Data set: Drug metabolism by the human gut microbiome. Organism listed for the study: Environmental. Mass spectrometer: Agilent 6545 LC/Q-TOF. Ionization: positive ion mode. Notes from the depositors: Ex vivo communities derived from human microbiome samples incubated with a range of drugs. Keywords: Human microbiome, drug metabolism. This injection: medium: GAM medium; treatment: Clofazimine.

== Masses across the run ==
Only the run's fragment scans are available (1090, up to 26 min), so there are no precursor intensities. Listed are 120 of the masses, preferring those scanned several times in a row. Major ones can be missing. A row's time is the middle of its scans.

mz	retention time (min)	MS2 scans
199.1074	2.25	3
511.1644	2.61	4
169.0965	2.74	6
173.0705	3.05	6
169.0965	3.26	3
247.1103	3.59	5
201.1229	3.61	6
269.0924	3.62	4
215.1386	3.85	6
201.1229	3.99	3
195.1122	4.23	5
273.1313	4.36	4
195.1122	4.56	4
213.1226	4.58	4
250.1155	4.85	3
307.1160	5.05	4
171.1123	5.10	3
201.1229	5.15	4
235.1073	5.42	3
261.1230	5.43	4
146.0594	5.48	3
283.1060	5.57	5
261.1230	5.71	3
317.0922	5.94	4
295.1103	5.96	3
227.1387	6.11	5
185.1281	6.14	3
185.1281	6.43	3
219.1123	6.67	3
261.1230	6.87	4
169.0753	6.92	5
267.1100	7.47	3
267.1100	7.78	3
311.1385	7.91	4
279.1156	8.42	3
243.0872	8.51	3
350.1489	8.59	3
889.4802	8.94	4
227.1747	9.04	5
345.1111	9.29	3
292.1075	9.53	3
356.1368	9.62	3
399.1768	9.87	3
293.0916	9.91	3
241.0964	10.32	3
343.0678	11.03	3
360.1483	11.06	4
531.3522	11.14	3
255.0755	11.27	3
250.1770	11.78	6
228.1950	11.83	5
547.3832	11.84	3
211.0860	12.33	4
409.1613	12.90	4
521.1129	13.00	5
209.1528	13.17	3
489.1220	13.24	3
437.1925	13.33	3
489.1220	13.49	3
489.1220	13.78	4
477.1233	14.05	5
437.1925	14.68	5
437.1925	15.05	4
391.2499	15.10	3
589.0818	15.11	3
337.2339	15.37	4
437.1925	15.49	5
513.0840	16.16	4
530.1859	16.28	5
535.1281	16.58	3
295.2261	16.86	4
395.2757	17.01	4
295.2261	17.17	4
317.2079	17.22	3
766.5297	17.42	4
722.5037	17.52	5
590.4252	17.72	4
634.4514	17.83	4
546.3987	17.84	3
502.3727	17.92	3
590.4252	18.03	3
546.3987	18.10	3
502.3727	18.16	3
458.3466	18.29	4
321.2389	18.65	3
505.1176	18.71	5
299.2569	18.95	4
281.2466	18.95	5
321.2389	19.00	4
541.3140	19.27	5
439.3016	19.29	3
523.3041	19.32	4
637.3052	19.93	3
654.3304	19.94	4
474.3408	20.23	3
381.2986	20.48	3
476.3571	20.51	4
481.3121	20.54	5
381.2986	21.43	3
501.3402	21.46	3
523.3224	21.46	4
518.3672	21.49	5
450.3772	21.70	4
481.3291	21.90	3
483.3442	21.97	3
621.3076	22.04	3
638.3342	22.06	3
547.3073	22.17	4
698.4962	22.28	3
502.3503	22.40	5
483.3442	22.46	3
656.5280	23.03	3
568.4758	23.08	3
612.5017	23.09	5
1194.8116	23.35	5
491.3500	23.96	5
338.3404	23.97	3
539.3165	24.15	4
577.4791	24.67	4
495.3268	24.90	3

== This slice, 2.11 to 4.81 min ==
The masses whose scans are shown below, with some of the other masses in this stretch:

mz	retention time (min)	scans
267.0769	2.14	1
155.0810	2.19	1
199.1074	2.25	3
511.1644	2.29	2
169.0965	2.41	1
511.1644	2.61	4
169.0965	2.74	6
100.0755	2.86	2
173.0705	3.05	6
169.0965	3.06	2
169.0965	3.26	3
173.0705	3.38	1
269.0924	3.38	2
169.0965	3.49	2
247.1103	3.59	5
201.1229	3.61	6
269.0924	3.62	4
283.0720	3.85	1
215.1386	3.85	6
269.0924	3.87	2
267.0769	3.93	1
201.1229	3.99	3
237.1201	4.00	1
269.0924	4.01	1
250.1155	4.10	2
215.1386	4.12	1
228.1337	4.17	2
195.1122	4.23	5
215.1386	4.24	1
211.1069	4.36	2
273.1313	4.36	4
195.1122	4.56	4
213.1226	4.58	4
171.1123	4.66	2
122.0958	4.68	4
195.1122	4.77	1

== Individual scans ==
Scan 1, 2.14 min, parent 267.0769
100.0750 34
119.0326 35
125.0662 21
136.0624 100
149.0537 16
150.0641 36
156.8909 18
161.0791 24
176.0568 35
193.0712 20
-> Low-mass fragments fit 100.0750 C5H10NO+.

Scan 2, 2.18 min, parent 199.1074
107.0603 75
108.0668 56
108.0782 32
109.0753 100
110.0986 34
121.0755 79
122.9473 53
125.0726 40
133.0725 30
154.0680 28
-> Ion C9H15N2O3+, likely [M+H]+ of C9H14N2O3; structure open. Confidence 0.75.
Peak assignments:
- 107.0603 = C6H7N2+
- 108.0668 = C6H8N2+•
- 109.0753 = C6H9N2+
- 121.0755 = C7H9N2+
Candidates for C9H14N2O3 [M+H]+, with the chance of each:
- 2-Methyl-3-(2',3',4'-trihydroxybutyl)pyrazine, Cc1nccnc1CC(O)C(O)CO, p=19%
- not listed, p=81%

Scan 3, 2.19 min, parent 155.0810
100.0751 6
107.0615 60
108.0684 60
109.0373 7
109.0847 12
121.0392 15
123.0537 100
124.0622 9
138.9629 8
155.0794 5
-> Composition C7H11N2O2+; not identified further. A better scan would help confirm this.

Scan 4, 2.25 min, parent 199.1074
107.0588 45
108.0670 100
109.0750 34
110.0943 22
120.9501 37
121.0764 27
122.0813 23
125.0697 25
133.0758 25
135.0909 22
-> Ion C9H15N2O3+, likely [M+H]+ of C9H14N2O3; structure open. A better scan would help confirm this. Confidence 0.82.
Peak assignments:
- 108.0670 = C6H8N2+•
- 109.0750 = C6H9N2+
- 121.0764 = C7H9N2+
- 122.0813 = C4H12NO3+
- 125.0697 = C6H9N2O+
- 133.0758 = C8H9N2+
- 135.0909 = C8H11N2+
Candidates for C9H14N2O3 [M+H]+, with the chance of each:
- 2-Methyl-3-(2',3',4'-trihydroxybutyl)pyrazine, Cc1nccnc1CC(O)C(O)CO, p=13%
- Nc1cc(N)c(OCCO)cc1CO (in silico), p=3%
- not listed, p=84%

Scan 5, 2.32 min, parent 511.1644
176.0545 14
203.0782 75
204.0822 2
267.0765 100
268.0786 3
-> Tentative composition C20H32N4NaO6S2+. Confidence 0.88.
Peak assignments:
- 176.0545 = C6H10NO5+
- 203.0782 = C9H12N2NaO2+

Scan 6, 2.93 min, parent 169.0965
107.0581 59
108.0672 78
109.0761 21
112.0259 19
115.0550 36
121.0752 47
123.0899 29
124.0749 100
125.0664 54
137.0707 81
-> Ion C8H13N2O2+, likely [M+H]+ of C8H12N2O2; structure open. Confidence 0.98.
Peak assignments:
- 108.0672 = C6H8N2+•
- 109.0761 = C6H9N2+
- 112.0259 = C4H4N2O2+•
- 121.0752 = C7H9N2+
- 124.0749 = C7H10NO+
- 137.0707 = C7H9N2O+

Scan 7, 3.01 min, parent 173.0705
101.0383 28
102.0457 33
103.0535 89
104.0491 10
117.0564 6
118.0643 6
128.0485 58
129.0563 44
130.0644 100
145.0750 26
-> Composition C10H9N2O+; not identified further. Confidence 1.00.
Peak assignments:
- 101.0383 = C8H5+
- 102.0457 = C8H6+•
- 103.0535 = C8H7+
- 118.0643 = C8H8N+
- 128.0485 = C9H6N+
- 129.0563 = C9H7N+•
- 130.0644 = C9H8N+
- 145.0750 = C9H9N2+

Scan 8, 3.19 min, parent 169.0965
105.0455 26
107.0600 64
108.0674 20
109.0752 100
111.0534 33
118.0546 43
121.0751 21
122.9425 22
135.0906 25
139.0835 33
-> Ion C8H13N2O2+, likely [M+H]+ of C8H12N2O2; structure open. Confidence 0.93.
Peak assignments:
- 107.0600 = C6H7N2+
- 108.0674 = C6H8N2+•
- 109.0752 = C6H9N2+
- 121.0751 = C7H9N2+

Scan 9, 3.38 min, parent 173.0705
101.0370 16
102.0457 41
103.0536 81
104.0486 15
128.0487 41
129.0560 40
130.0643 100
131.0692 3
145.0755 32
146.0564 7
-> Composition C10H9N2O+; not identified further. Confidence 1.00.
Peak assignments:
- 102.0457 = C8H6+•
- 103.0536 = C8H7+
- 104.0486 = C7H6N+
- 128.0487 = C9H6N+
- 129.0560 = C9H7N+•
- 130.0643 = C9H8N+
- 145.0755 = C9H9N2+

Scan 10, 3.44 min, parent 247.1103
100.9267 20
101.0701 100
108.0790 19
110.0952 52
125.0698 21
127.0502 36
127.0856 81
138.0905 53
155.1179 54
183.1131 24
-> Ion C10H19N2O3S+, likely [M+H]+ of C10H18N2O3S; structure open. Confidence 0.94. Class: Carboxylic acids and derivatives.
Peak assignments:
- 101.0701 = C4H9N2O+
- 110.0952 = C7H12N+
- 125.0698 = C6H9N2O+
- 127.0502 = C5H7N2O2+
- 127.0856 = C6H11N2O+
- 138.0905 = C8H12NO+
- 155.1179 = C8H15N2O+

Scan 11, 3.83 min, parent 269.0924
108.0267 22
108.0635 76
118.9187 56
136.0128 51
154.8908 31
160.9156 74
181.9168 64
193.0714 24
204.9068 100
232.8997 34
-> Composition C10H18N2NaO3S+; not identified further. This ion alone may not settle the call. Some main peaks are unassigned, so the spectrum may be mixed.

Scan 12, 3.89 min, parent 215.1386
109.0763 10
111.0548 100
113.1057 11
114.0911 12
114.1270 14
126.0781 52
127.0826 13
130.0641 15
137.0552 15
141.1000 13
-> Ion C10H19N2O3+, likely [M+H]+ of C10H18N2O3; structure open. Confidence 0.70.
Peak assignments:
- 109.0763 = C6H9N2+
- 111.0548 = C5H7N2O+
- 114.0911 = C6H12NO+
- 114.1270 = C7H16N+
- 130.0641 = C9H8N+

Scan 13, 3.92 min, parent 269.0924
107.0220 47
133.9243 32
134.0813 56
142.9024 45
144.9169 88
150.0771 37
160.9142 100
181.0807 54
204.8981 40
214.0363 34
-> Composition C10H18N2NaO3S+; not identified further. This ion alone may not settle the call. Some main peaks are unassigned, so the spectrum may be mixed.

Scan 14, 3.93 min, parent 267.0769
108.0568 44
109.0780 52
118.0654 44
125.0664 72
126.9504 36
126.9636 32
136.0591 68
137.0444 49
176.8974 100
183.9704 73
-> Tentative composition C10H16N2NaO3S+. This ion alone may not settle the call. Some main peaks are unassigned, so the spectrum may be mixed.

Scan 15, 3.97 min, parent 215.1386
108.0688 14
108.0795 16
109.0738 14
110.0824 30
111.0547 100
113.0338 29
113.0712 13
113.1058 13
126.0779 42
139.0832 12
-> Ion C10H19N2O3+, likely [M+H]+ of C10H18N2O3; structure open. Confidence 0.91.
Peak assignments:
- 108.0688 = C6H8N2+•
- 108.0795 = C7H10N+
- 111.0547 = C5H7N2O+
- 113.0338 = C4H5N2O2+
- 113.0712 = C5H9N2O+

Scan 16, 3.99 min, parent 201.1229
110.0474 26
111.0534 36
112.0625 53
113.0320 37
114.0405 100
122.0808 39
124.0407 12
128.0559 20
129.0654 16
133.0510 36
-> Composition C9H17N2O3+; not identified further. A better scan would help confirm this. Some main peaks are unassigned, so the spectrum may be mixed.

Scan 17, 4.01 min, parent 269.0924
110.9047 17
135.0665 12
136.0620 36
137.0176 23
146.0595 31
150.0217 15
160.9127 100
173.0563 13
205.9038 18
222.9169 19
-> Composition C10H18N2NaO3S+; not identified further. This ion alone may not settle the call. Some main peaks are unassigned, so the spectrum may be mixed.

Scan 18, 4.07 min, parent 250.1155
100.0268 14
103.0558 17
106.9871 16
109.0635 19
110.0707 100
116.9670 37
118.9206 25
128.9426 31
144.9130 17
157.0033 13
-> Tentative composition C10H17N3NaO3+. This ion alone may not settle the call. Some main peaks are unassigned, so the spectrum may be mixed.

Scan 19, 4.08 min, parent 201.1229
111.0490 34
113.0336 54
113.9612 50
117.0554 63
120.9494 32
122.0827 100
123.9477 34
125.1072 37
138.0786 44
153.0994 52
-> Tentative composition C9H17N2O3+. A better scan would help confirm this.

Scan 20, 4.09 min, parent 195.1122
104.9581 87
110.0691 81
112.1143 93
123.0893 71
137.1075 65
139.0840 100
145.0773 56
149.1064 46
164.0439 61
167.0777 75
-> Tentative composition C10H15N2O2+. Some main peaks are unassigned, so the spectrum may be mixed.

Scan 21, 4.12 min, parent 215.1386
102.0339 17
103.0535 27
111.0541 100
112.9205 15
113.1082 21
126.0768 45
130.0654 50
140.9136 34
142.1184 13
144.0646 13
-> Ion C10H19N2O3+, likely [M+H]+ of C10H18N2O3; structure open. Confidence 0.75.
Peak assignments:
- 102.0339 = C7H4N+
- 103.0535 = C8H7+
- 111.0541 = C5H7N2O+
- 130.0654 = C9H8N+
- 144.0646 = C6H10NO3+

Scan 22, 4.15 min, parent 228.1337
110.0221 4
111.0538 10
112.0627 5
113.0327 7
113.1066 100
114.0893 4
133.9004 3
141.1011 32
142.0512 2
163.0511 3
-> Ion C10H18N3O3+, likely [M+H]+ of C10H17N3O3; structure open. Confidence 0.75.
Peak assignments:
- 113.1066 = C6H13N2+
- 141.1011 = C7H13N2O+
Candidates for C10H17N3O3 [M+H]+, with the chance of each:
- CC(C)CC1NC(=O)C(CC(N)=O)NC1=O, p=10%
- Cordycedipeptide A, CCC(C)C1NC(=O)C(CC(N)=O)NC1=O, p=8%
- not listed, p=82%

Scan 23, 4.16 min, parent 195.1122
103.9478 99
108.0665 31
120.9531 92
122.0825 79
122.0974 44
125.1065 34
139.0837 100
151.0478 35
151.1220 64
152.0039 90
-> Tentative composition C10H15N2O2+. A better scan would help confirm this. Some main peaks are unassigned, so the spectrum may be mixed.

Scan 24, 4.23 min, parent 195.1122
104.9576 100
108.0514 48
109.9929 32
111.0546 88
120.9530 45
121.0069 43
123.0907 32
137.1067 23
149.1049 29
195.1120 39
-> Tentative composition C10H15N2O2+. Some main peaks are unassigned, so the spectrum may be mixed.

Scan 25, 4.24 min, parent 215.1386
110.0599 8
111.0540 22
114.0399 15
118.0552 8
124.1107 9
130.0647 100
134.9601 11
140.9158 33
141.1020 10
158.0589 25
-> Tentative composition C10H19N2O3+. Confidence 0.85.
Peak assignments:
- 110.0599 = C6H8NO+
- 111.0540 = C5H7N2O+
- 124.1107 = C8H14N+
- 130.0647 = C9H8N+
- 141.1020 = C7H13N2O+

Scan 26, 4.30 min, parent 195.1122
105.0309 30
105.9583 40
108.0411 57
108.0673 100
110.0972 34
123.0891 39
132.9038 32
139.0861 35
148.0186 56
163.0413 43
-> Ion C10H15N2O2+, likely [M+H]+ of C10H14N2O2; structure open. Some main peaks are unassigned, so the spectrum may be mixed.

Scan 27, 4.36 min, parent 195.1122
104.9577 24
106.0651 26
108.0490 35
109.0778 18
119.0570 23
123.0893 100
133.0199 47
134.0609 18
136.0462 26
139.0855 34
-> Tentative composition C10H15N2O2+. Some main peaks are unassigned, so the spectrum may be mixed.

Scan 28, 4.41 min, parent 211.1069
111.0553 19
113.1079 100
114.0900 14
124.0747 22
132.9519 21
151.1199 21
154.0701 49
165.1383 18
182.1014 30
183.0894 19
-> Tentative composition C10H15N2O3+. This ion alone may not settle the call.

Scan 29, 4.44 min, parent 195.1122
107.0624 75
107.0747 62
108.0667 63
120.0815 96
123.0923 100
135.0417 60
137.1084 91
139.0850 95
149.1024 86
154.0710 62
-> Ion C10H15N2O2+, likely [M+H]+ of C10H14N2O2; structure open. Some main peaks are unassigned, so the spectrum may be mixed.

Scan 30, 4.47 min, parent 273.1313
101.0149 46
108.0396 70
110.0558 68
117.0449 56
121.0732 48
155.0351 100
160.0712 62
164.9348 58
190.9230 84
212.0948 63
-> No annotation.

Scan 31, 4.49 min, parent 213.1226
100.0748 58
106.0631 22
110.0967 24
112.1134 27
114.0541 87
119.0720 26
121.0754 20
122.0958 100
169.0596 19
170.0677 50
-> Ion C10H17N2O3+, likely [M+H]+ of C10H16N2O3; structure open. Confidence 0.74.
Peak assignments:
- 100.0748 = C5H10NO+
- 110.0967 = C7H12N+
- 114.0541 = C5H8NO2+
- 119.0720 = C8H9N+•
- 121.0754 = C7H9N2+
- 122.0958 = C8H12N+
- 169.0596 = C7H9N2O3+
- 170.0677 = C7H10N2O3+•

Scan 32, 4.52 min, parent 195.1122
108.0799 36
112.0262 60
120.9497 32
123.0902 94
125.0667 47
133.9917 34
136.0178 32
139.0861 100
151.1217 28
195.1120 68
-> Ion C10H15N2O2+, likely [M+H]+ of C10H14N2O2; structure open. Confidence 0.94.
Peak assignments:
- 108.0799 = C7H10N+
- 112.0262 = C4H4N2O2+•
- 123.0902 = C7H11N2+
- 139.0861 = C7H11N2O+
- 151.1217 = C9H15N2+
- 195.1120 = precursor
Candidates for C10H14N2O2 [M+H]+, with the chance of each:
- Ercanetide, C=CCC12CCCN1C(=O)CNC2=O, p=31%
- 3-ethyl-4-(3-methylimidazol-4-yl)oxolan-2-one, CCC1C(=O)OCC1c1cncn1C, p=3%
- not listed, p=66%

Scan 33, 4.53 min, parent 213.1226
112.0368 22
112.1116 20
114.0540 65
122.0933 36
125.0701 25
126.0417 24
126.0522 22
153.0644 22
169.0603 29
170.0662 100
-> Tentative composition C10H17N2O3+.

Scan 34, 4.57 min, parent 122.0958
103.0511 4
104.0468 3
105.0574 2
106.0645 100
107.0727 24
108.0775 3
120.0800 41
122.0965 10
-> Ion C8H12N+, likely [M+H]+ of C8H11N; structure open. Confidence 0.94.
Peak assignments:
- 106.0645 = C7H8N+
- 107.0727 = C7H9N+•
- 122.0965 = precursor
Candidates for C8H11N [M+H]+, with the chance of each:
- 2,4,6-Trimethylpyridine, Cc1cc(C)nc(C)c1, p=20%
- 2,3,6-trimethylpyridine, Cc1ccc(C)c(C)n1, p=4%
- not listed, p=76%

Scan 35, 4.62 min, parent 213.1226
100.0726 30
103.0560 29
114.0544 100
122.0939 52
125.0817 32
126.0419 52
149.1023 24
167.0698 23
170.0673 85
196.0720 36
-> Ion C10H17N2O3+, likely [M+H]+ of C10H16N2O3; structure open.

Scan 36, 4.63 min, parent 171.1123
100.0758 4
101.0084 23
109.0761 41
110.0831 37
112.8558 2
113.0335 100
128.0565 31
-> Ion C8H15N2O2+, likely [M+H]+ of C8H14N2O2; structure open. Confidence 0.89.
Peak assignments:
- 109.0761 = C6H9N2+
- 113.0335 = C4H5N2O2+
Candidates for C8H14N2O2 [M+H]+, with the chance of each:
- 3-methoxy-5-propan-2-yl-2,5-dihydro-1H-pyrazin-6-one, COC1=NC(C(C)C)C(=O)NC1, p=9%
- 2-methyl-5-propan-2-yl-2,5-dihydropyrazine-3,6-diol, CC1N=C(O)C(C(C)C)N=C1O, p=9%
- not listed, p=82%

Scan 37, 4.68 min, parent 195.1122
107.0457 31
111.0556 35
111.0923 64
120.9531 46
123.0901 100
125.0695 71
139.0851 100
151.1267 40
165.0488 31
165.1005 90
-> Ion C10H15N2O2+, likely [M+H]+ of C10H14N2O2; structure open. Some main peaks are unassigned, so the spectrum may be mixed.

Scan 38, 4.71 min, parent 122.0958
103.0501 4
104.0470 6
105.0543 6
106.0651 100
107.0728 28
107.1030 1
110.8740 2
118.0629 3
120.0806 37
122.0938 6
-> Ion C8H12N+, likely [M+H]+ of C8H11N; structure open. Confidence 0.97.
Peak assignments:
- 106.0651 = C7H8N+
- 107.0728 = C7H9N+•
Candidates for C8H11N [M+H]+, with the chance of each:
- 2,4,6-Trimethylpyridine, Cc1cc(C)nc(C)c1, p=12%
- 2,4,5-trimethylpyridine, Cc1cc(C)c(C)cn1, p=3%
- 2,3,6-trimethylpyridine, Cc1ccc(C)c(C)n1, p=3%
- 2,3,4-trimethylpyridine, Cc1ccnc(C)c1C, p=3%
- 2,3,5-Trimethylpyridine, Cc1cnc(C)c(C)c1, p=3%
- not listed, p=76%

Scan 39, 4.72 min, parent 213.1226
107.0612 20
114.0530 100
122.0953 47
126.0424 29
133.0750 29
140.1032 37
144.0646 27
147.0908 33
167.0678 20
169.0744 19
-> Tentative composition C10H17N2O3+.

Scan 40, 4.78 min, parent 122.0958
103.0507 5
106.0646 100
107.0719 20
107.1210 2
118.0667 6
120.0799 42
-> [M+H]+ of C8H11N; a weak lead is N,N-Dimethylaniline, CN(C)c1ccccc1 or something close to it. Confidence 0.58. Class: Pyridines and derivatives.
Peak assignments:
- 106.0646 = C7H8N+
- 107.0719 = C7H9N+•
Candidates for C8H11N [M+H]+, with the chance of each:
- N,N-Dimethylaniline, CN(C)c1ccccc1, p=29%
- 2,4,6-Trimethylpyridine, Cc1cc(C)nc(C)c1, p=5%
- not listed, p=66%

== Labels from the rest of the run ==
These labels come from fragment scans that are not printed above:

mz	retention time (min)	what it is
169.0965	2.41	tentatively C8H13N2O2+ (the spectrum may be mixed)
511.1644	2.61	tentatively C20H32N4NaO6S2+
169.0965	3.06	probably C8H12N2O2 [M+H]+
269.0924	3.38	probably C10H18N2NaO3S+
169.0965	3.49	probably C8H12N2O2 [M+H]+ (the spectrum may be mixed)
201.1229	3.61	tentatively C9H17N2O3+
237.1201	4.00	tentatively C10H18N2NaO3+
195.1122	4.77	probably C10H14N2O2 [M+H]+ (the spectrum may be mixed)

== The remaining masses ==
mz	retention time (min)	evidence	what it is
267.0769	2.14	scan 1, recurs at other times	unknown (perhaps background, or a peak's tail)
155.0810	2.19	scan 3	probably C7H11N2O2+
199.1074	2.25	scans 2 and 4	probably C9H14N2O3 [M+H]+
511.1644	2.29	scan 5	tentatively C20H32N4NaO6S2+
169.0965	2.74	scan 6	probably C8H12N2O2 [M+H]+
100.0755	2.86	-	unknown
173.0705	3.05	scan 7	C10H9N2O+
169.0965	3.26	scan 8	probably C8H12N2O2 [M+H]+
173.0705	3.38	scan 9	C10H9N2O+
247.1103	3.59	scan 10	probably C10H18N2O3S [M+H]+
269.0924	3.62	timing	probably [M+Na]+ of the molecule that gives 247.1103 (C10H18N2O3S)
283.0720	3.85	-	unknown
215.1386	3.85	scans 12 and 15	probably C10H18N2O3 [M+H]+
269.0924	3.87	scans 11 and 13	probably C10H18N2NaO3S+ (the spectrum may be mixed)
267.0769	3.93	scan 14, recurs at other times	tentatively C10H16N2NaO3S+ (the spectrum may be mixed) (perhaps background, or a peak's tail)
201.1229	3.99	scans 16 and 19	probably C9H17N2O3+ (the spectrum may be mixed)
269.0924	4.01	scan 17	probably C10H18N2NaO3S+ (the spectrum may be mixed)
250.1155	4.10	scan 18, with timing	probably [M+Na]+ of the molecule that gives 228.1337 (C10H17N3O3)
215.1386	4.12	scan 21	probably C10H18N2O3 [M+H]+
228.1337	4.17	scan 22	probably C10H17N3O3 [M+H]+
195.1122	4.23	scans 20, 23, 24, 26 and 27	probably C10H14N2O2 [M+H]+ (the spectrum may be mixed)
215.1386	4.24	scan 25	tentatively C10H19N2O3+
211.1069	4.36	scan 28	tentatively C10H15N2O3+
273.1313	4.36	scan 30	unknown
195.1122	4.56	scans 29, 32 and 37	probably C10H14N2O2 [M+H]+ (the spectrum may be mixed)
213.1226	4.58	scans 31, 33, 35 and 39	probably C10H16N2O3 [M+H]+
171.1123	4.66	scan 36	probably C8H14N2O2 [M+H]+
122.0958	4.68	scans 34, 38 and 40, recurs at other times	tentatively N,N-Dimethylaniline or an isomer, C8H11N [M+H]+, usually a lab contaminant (perhaps background, or a peak's tail)

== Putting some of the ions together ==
- At 3.59 min, 2 masses probably come from one molecule, C10H18N2O3S: 247.1103 [M+H]+ and 269.0924 [M+Na]+.
- At 4.17 min, 2 masses probably come from one molecule, C10H17N3O3: 228.1337 [M+H]+ and 250.1155 [M+Na]+.